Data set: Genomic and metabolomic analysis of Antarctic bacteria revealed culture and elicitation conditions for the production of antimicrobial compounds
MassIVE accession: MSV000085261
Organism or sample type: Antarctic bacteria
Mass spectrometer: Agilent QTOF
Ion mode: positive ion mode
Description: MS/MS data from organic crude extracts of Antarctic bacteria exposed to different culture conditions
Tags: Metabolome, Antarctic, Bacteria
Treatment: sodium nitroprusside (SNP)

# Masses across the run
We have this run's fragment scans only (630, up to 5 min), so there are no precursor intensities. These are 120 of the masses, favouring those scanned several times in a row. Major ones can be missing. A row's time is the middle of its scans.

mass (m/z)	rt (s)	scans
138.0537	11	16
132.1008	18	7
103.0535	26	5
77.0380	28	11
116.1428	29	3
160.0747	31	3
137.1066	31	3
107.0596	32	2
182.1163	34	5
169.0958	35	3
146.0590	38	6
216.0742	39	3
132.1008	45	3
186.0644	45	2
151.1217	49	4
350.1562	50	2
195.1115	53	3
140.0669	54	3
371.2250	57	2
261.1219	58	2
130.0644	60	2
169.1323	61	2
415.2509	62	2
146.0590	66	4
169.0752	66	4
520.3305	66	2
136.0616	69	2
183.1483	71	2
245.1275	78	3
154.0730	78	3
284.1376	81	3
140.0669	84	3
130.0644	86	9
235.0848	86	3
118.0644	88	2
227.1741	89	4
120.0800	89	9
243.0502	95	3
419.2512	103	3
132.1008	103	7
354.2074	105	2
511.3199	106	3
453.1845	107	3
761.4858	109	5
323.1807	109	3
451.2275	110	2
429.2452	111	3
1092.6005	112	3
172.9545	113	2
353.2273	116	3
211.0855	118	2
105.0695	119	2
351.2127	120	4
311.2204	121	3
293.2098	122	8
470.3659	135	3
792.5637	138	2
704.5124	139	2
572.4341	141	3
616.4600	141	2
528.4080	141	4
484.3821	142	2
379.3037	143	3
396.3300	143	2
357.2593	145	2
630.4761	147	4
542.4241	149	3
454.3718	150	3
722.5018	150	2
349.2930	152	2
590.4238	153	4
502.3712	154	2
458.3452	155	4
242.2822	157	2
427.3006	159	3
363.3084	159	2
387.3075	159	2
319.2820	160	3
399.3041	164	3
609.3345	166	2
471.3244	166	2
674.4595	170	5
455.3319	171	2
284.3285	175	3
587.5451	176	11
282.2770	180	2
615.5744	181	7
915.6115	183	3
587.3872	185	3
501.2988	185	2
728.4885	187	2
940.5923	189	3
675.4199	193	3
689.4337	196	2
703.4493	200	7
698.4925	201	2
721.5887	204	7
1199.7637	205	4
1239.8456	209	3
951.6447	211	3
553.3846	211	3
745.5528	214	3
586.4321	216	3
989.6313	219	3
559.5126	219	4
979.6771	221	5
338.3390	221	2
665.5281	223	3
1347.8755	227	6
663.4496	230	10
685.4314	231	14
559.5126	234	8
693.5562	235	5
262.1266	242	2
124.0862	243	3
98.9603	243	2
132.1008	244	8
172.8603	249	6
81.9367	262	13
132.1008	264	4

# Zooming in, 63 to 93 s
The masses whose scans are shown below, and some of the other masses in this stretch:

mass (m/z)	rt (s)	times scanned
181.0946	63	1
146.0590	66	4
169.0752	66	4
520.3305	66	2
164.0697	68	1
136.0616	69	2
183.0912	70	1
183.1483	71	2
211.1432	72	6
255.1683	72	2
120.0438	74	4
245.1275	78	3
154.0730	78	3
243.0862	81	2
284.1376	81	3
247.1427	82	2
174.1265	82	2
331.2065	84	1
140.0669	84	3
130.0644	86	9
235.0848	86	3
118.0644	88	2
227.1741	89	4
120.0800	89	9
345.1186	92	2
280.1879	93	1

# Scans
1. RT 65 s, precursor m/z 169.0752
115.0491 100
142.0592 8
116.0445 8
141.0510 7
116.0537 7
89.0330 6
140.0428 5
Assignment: Composition C11H9N2+; not identified further. A better scan would help confirm this. Much of the strong signal is not assigned to this ion.

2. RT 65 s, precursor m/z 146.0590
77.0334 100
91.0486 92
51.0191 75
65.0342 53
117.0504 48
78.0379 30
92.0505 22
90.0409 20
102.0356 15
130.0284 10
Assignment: Best ion formula, uncertain: C9H8NO+. Much of the strong signal is not assigned to this ion.

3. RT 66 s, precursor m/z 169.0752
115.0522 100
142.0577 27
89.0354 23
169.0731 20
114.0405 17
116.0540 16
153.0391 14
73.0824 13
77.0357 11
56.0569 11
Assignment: C11H9N2+; most likely C11H8N2 as [M+H]+. No structure assigned.

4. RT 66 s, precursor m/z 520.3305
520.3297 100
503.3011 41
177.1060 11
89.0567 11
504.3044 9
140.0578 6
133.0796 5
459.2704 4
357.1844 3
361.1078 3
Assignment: Composition C22H50NO12+; not identified further. A better scan would help confirm this.

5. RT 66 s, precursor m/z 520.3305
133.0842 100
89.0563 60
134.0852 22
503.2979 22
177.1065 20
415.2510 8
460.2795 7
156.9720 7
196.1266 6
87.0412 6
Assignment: Composition C22H50NO12+; not identified further. A better scan would help confirm this.

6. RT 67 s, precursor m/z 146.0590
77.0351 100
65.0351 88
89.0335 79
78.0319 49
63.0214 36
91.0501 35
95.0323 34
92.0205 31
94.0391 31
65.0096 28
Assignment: Best ion formula, uncertain: C9H8NO+. Much of the strong signal is not assigned to this ion.

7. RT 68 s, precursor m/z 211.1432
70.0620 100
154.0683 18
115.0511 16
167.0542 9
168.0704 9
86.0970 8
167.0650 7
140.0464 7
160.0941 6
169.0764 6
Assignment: Best ion formula, uncertain: C11H19N2O2+. Much of the strong signal is not assigned to this ion.

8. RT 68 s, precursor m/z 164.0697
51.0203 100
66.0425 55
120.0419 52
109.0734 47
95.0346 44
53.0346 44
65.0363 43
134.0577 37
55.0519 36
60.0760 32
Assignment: Best ion formula, uncertain: C9H10NO2+. Much of the strong signal is not assigned to this ion.

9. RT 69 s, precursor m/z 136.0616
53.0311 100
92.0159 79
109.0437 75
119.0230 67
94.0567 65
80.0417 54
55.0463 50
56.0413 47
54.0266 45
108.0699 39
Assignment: Composition C5H6N5+; not identified further. A better scan would help confirm this. Much of the strong signal is not assigned to this ion.

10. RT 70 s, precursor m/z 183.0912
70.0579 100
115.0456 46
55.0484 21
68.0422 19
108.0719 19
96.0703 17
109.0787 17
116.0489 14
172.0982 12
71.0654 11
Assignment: Composition C12H11N2+; not identified further. A better scan would help confirm this. Much of the strong signal is not assigned to this ion.

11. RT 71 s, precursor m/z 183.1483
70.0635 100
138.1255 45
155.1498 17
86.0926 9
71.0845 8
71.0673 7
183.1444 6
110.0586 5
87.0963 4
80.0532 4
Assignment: C10H19N2O+; most likely C10H18N2O as [M+H]+. No structure assigned. A better scan would help confirm this. (p = 0.89).
Annotated peaks: m/z 110.0586 C6H8NO+ (loss of C4H11N) | m/z 71.0845 C5H11+ (loss of C5H8N2O) | m/z 70.0635 C4H8N+ (loss of C6H11NO)

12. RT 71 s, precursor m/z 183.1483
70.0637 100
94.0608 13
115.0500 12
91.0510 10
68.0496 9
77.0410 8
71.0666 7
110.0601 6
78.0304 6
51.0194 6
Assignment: Best ion formula, uncertain: C10H19N2O+. (p = 0.81).
Annotated peaks: m/z 110.0601 C6H8NO+ (loss of C4H11N) | m/z 70.0637 C4H8N+ (loss of C6H11NO) | m/z 68.0496 C4H6N+ (loss of C6H13NO)

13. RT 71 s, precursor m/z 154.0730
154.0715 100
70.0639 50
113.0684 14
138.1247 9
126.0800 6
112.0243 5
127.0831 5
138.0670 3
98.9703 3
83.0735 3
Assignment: Not annotated.

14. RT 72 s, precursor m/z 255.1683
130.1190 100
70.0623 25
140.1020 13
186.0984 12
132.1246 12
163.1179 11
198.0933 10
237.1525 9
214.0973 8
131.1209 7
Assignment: Composition C13H23N2O3+; not identified further. A better scan would help confirm this. Much of the strong signal is not assigned to this ion.

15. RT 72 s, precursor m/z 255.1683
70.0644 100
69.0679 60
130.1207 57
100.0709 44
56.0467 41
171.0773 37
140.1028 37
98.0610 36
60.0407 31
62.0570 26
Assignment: Composition C13H23N2O3+; not identified further. A better scan would help confirm this. Much of the strong signal is not assigned to this ion.

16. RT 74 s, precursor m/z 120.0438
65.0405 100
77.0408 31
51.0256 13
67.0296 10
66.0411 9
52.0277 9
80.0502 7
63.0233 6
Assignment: Composition C7H6NO+; not identified further. A better scan would help confirm this. Much of the strong signal is not assigned to this ion.

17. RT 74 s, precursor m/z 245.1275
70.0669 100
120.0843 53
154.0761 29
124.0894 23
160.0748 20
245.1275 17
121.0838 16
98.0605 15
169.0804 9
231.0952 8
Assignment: Composition C14H17N2O2+; not identified further. Much of the strong signal is not assigned to this ion.

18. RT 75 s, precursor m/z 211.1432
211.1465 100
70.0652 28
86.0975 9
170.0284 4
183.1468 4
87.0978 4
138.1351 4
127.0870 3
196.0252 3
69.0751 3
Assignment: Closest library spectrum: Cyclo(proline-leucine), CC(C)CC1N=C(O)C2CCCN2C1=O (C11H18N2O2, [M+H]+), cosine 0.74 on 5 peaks; too weak to name it. Candidate ion formulas, none certain: C11H19N2O2+, score 0.46. Low-mass fragments fit 86.0975 C5H12N+, 70.0652 C4H8N+. Commonly read as 86.0975 (leucine or isoleucine immonium), 70.0652 (proline immonium), though other structures fit.

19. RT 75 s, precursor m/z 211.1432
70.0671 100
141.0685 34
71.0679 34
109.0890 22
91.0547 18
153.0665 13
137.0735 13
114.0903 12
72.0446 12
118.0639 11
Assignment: Composition C11H19N2O2+; not identified further. Much of the strong signal is not assigned to this ion.

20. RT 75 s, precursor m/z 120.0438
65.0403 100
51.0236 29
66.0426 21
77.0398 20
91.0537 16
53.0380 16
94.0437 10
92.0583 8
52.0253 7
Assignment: Composition C7H6NO+; not identified further. A better scan would help confirm this. Much of the strong signal is not assigned to this ion.

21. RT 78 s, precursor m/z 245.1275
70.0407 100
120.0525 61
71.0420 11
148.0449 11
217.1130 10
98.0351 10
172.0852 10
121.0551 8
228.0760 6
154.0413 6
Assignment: Best ion formula, uncertain: C14H17N2O2+. A better scan would help confirm this. (p = 0.83).
Possible structures (probability): cyclo(L-Phe-D-Pro), O=C1NC(Cc2ccccc2)C(=O)N2CCCC12 as [M+H]+: 0.17 | Prolylyphenylalanine, O=C(O)C(Cc1ccccc1)NC(=O)C1CCCN1 as [M+H-H2O]+: 0.03 | none of these: 0.80

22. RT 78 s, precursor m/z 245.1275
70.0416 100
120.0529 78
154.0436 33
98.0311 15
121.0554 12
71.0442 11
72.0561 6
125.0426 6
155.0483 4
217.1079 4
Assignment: Composition C14H17N2O2+; not identified further. A better scan would help confirm this. Much of the strong signal is not assigned to this ion.

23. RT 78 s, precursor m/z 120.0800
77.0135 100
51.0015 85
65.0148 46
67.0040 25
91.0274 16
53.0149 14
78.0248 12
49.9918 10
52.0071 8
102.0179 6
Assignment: Best ion formula, uncertain: C8H10N+. A better scan would help confirm this. Much of the strong signal is not assigned to this ion.

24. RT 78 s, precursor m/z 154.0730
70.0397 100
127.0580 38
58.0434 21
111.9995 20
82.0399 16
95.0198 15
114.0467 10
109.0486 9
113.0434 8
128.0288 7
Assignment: Best ion formula, uncertain: C5H8N5O+. A better scan would help confirm this. (p = 0.64).
Annotated peaks: m/z 82.0399 C3H4N3+ (loss of C2H4N2O)

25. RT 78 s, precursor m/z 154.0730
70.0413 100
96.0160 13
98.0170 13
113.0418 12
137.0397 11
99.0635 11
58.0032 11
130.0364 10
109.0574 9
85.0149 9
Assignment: Best ion formula, uncertain: C5H8N5O+. A better scan would help confirm this. (p = 0.68)

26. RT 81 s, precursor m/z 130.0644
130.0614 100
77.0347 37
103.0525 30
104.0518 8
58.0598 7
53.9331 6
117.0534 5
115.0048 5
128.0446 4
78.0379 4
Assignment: Precursor loses HCN to 103.0525.

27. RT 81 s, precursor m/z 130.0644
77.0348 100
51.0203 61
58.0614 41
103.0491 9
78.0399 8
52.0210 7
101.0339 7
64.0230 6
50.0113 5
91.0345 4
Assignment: Composition C9H8N+; not identified further. A better scan would help confirm this. Much of the strong signal is not assigned to this ion.

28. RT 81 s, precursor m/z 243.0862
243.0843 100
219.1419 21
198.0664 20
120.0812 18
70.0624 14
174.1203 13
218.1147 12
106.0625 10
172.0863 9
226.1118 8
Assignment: Composition C12H11N4O2+; not identified further. A better scan would help confirm this.

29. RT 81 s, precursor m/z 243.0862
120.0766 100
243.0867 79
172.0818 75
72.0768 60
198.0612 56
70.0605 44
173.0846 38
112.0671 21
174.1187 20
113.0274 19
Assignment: Best ion formula, uncertain: C12H11N4O2+. Much of the strong signal is not assigned to this ion.

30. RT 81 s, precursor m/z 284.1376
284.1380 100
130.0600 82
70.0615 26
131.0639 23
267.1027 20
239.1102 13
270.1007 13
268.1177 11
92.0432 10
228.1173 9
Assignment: C16H18N3O2+; most likely C16H17N3O2 as [M+H]+. No structure assigned.

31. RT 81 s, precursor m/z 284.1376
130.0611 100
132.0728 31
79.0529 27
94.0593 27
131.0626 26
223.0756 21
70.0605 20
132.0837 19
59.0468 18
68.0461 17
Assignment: C16H18N3O2+; most likely C16H17N3O2 as [M+H]+. No structure assigned. Much of the strong signal is not assigned to this ion.

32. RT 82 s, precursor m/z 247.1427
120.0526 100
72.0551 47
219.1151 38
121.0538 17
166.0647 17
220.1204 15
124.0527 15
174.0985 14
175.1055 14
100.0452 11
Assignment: Best ion formula, uncertain: C14H19N2O2+. A better scan would help confirm this.

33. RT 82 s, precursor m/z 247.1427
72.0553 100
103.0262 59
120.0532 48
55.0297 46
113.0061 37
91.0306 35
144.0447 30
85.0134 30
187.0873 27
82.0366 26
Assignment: Best ion formula, uncertain: C14H19N2O2+. A better scan would help confirm this. Much of the strong signal is not assigned to this ion.

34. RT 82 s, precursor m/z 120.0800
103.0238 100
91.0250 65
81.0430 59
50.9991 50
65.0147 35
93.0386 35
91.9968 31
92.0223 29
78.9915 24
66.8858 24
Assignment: Best ion formula, uncertain: C8H10N+. A better scan would help confirm this.

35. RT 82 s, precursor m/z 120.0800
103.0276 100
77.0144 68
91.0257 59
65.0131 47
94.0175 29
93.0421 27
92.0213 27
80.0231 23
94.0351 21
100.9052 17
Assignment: Best ion formula, uncertain: C8H10N+. A better scan would help confirm this. Much of the strong signal is not assigned to this ion.

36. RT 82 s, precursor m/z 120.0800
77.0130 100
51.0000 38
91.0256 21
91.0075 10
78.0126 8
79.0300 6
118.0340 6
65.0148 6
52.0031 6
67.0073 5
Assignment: Best ion formula, uncertain: C8H10N+. A better scan would help confirm this. Much of the strong signal is not assigned to this ion.

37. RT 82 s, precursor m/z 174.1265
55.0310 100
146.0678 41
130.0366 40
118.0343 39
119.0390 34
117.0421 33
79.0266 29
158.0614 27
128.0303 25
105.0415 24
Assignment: Best ion formula, uncertain: C12H16N+. A better scan would help confirm this. Much of the strong signal is not assigned to this ion.

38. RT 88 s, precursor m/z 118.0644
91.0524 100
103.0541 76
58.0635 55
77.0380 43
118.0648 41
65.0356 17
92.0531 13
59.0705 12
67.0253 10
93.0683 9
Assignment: Best ion formula, uncertain: C8H8N+. A better scan would help confirm this.

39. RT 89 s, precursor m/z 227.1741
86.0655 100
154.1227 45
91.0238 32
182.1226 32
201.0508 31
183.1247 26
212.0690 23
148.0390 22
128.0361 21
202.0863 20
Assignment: Best ion formula, uncertain: C12H23N2O2+. A better scan would help confirm this. Much of the strong signal is not assigned to this ion.

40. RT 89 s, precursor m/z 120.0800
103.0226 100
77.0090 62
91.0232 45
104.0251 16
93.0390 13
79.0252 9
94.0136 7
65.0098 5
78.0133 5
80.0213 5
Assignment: Best ion formula, uncertain: C8H10N+. Much of the strong signal is not assigned to this ion.

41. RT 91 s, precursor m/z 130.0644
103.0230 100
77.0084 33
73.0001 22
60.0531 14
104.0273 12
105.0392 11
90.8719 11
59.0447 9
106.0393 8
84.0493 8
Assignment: Best ion formula, uncertain: C9H8N+. A better scan would help confirm this. Much of the strong signal is not assigned to this ion.

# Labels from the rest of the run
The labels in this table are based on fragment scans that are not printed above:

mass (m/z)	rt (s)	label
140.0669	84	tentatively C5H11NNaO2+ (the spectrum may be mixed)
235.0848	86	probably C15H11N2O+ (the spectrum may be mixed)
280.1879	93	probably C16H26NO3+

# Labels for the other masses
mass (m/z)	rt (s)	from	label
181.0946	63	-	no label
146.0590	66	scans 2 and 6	tentatively C9H8NO+ (the spectrum may be mixed)
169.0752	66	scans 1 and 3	probably C11H8N2 [M+H]+
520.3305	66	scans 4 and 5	probably C22H50NO12+
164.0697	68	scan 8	tentatively C9H10NO2+ (the spectrum may be mixed)
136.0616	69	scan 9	probably C5H6N5+ (the spectrum may be mixed)
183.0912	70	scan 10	probably C12H11N2+ (the spectrum may be mixed)
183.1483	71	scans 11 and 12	probably C10H18N2O [M+H]+
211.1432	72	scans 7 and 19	tentatively C11H19N2O2+ (the spectrum may be mixed)
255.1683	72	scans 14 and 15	probably C13H23N2O3+ (the spectrum may be mixed)
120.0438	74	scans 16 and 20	probably C7H6NO+ (the spectrum may be mixed)
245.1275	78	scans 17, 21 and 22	probably C14H17N2O2+ (the spectrum may be mixed)
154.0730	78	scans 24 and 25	tentatively C5H8N5O+
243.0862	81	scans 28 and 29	probably C12H11N4O2+
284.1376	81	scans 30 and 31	probably C16H17N3O2 [M+H]+
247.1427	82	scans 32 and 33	tentatively C14H19N2O2+
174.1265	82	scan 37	tentatively C12H16N+ (the spectrum may be mixed)
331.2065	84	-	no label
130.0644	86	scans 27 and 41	probably C9H8N+ (the spectrum may be mixed)
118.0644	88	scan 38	tentatively C8H8N+
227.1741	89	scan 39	tentatively C12H23N2O2+ (the spectrum may be mixed)
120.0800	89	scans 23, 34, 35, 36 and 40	tentatively C8H10N+ (the spectrum may be mixed)
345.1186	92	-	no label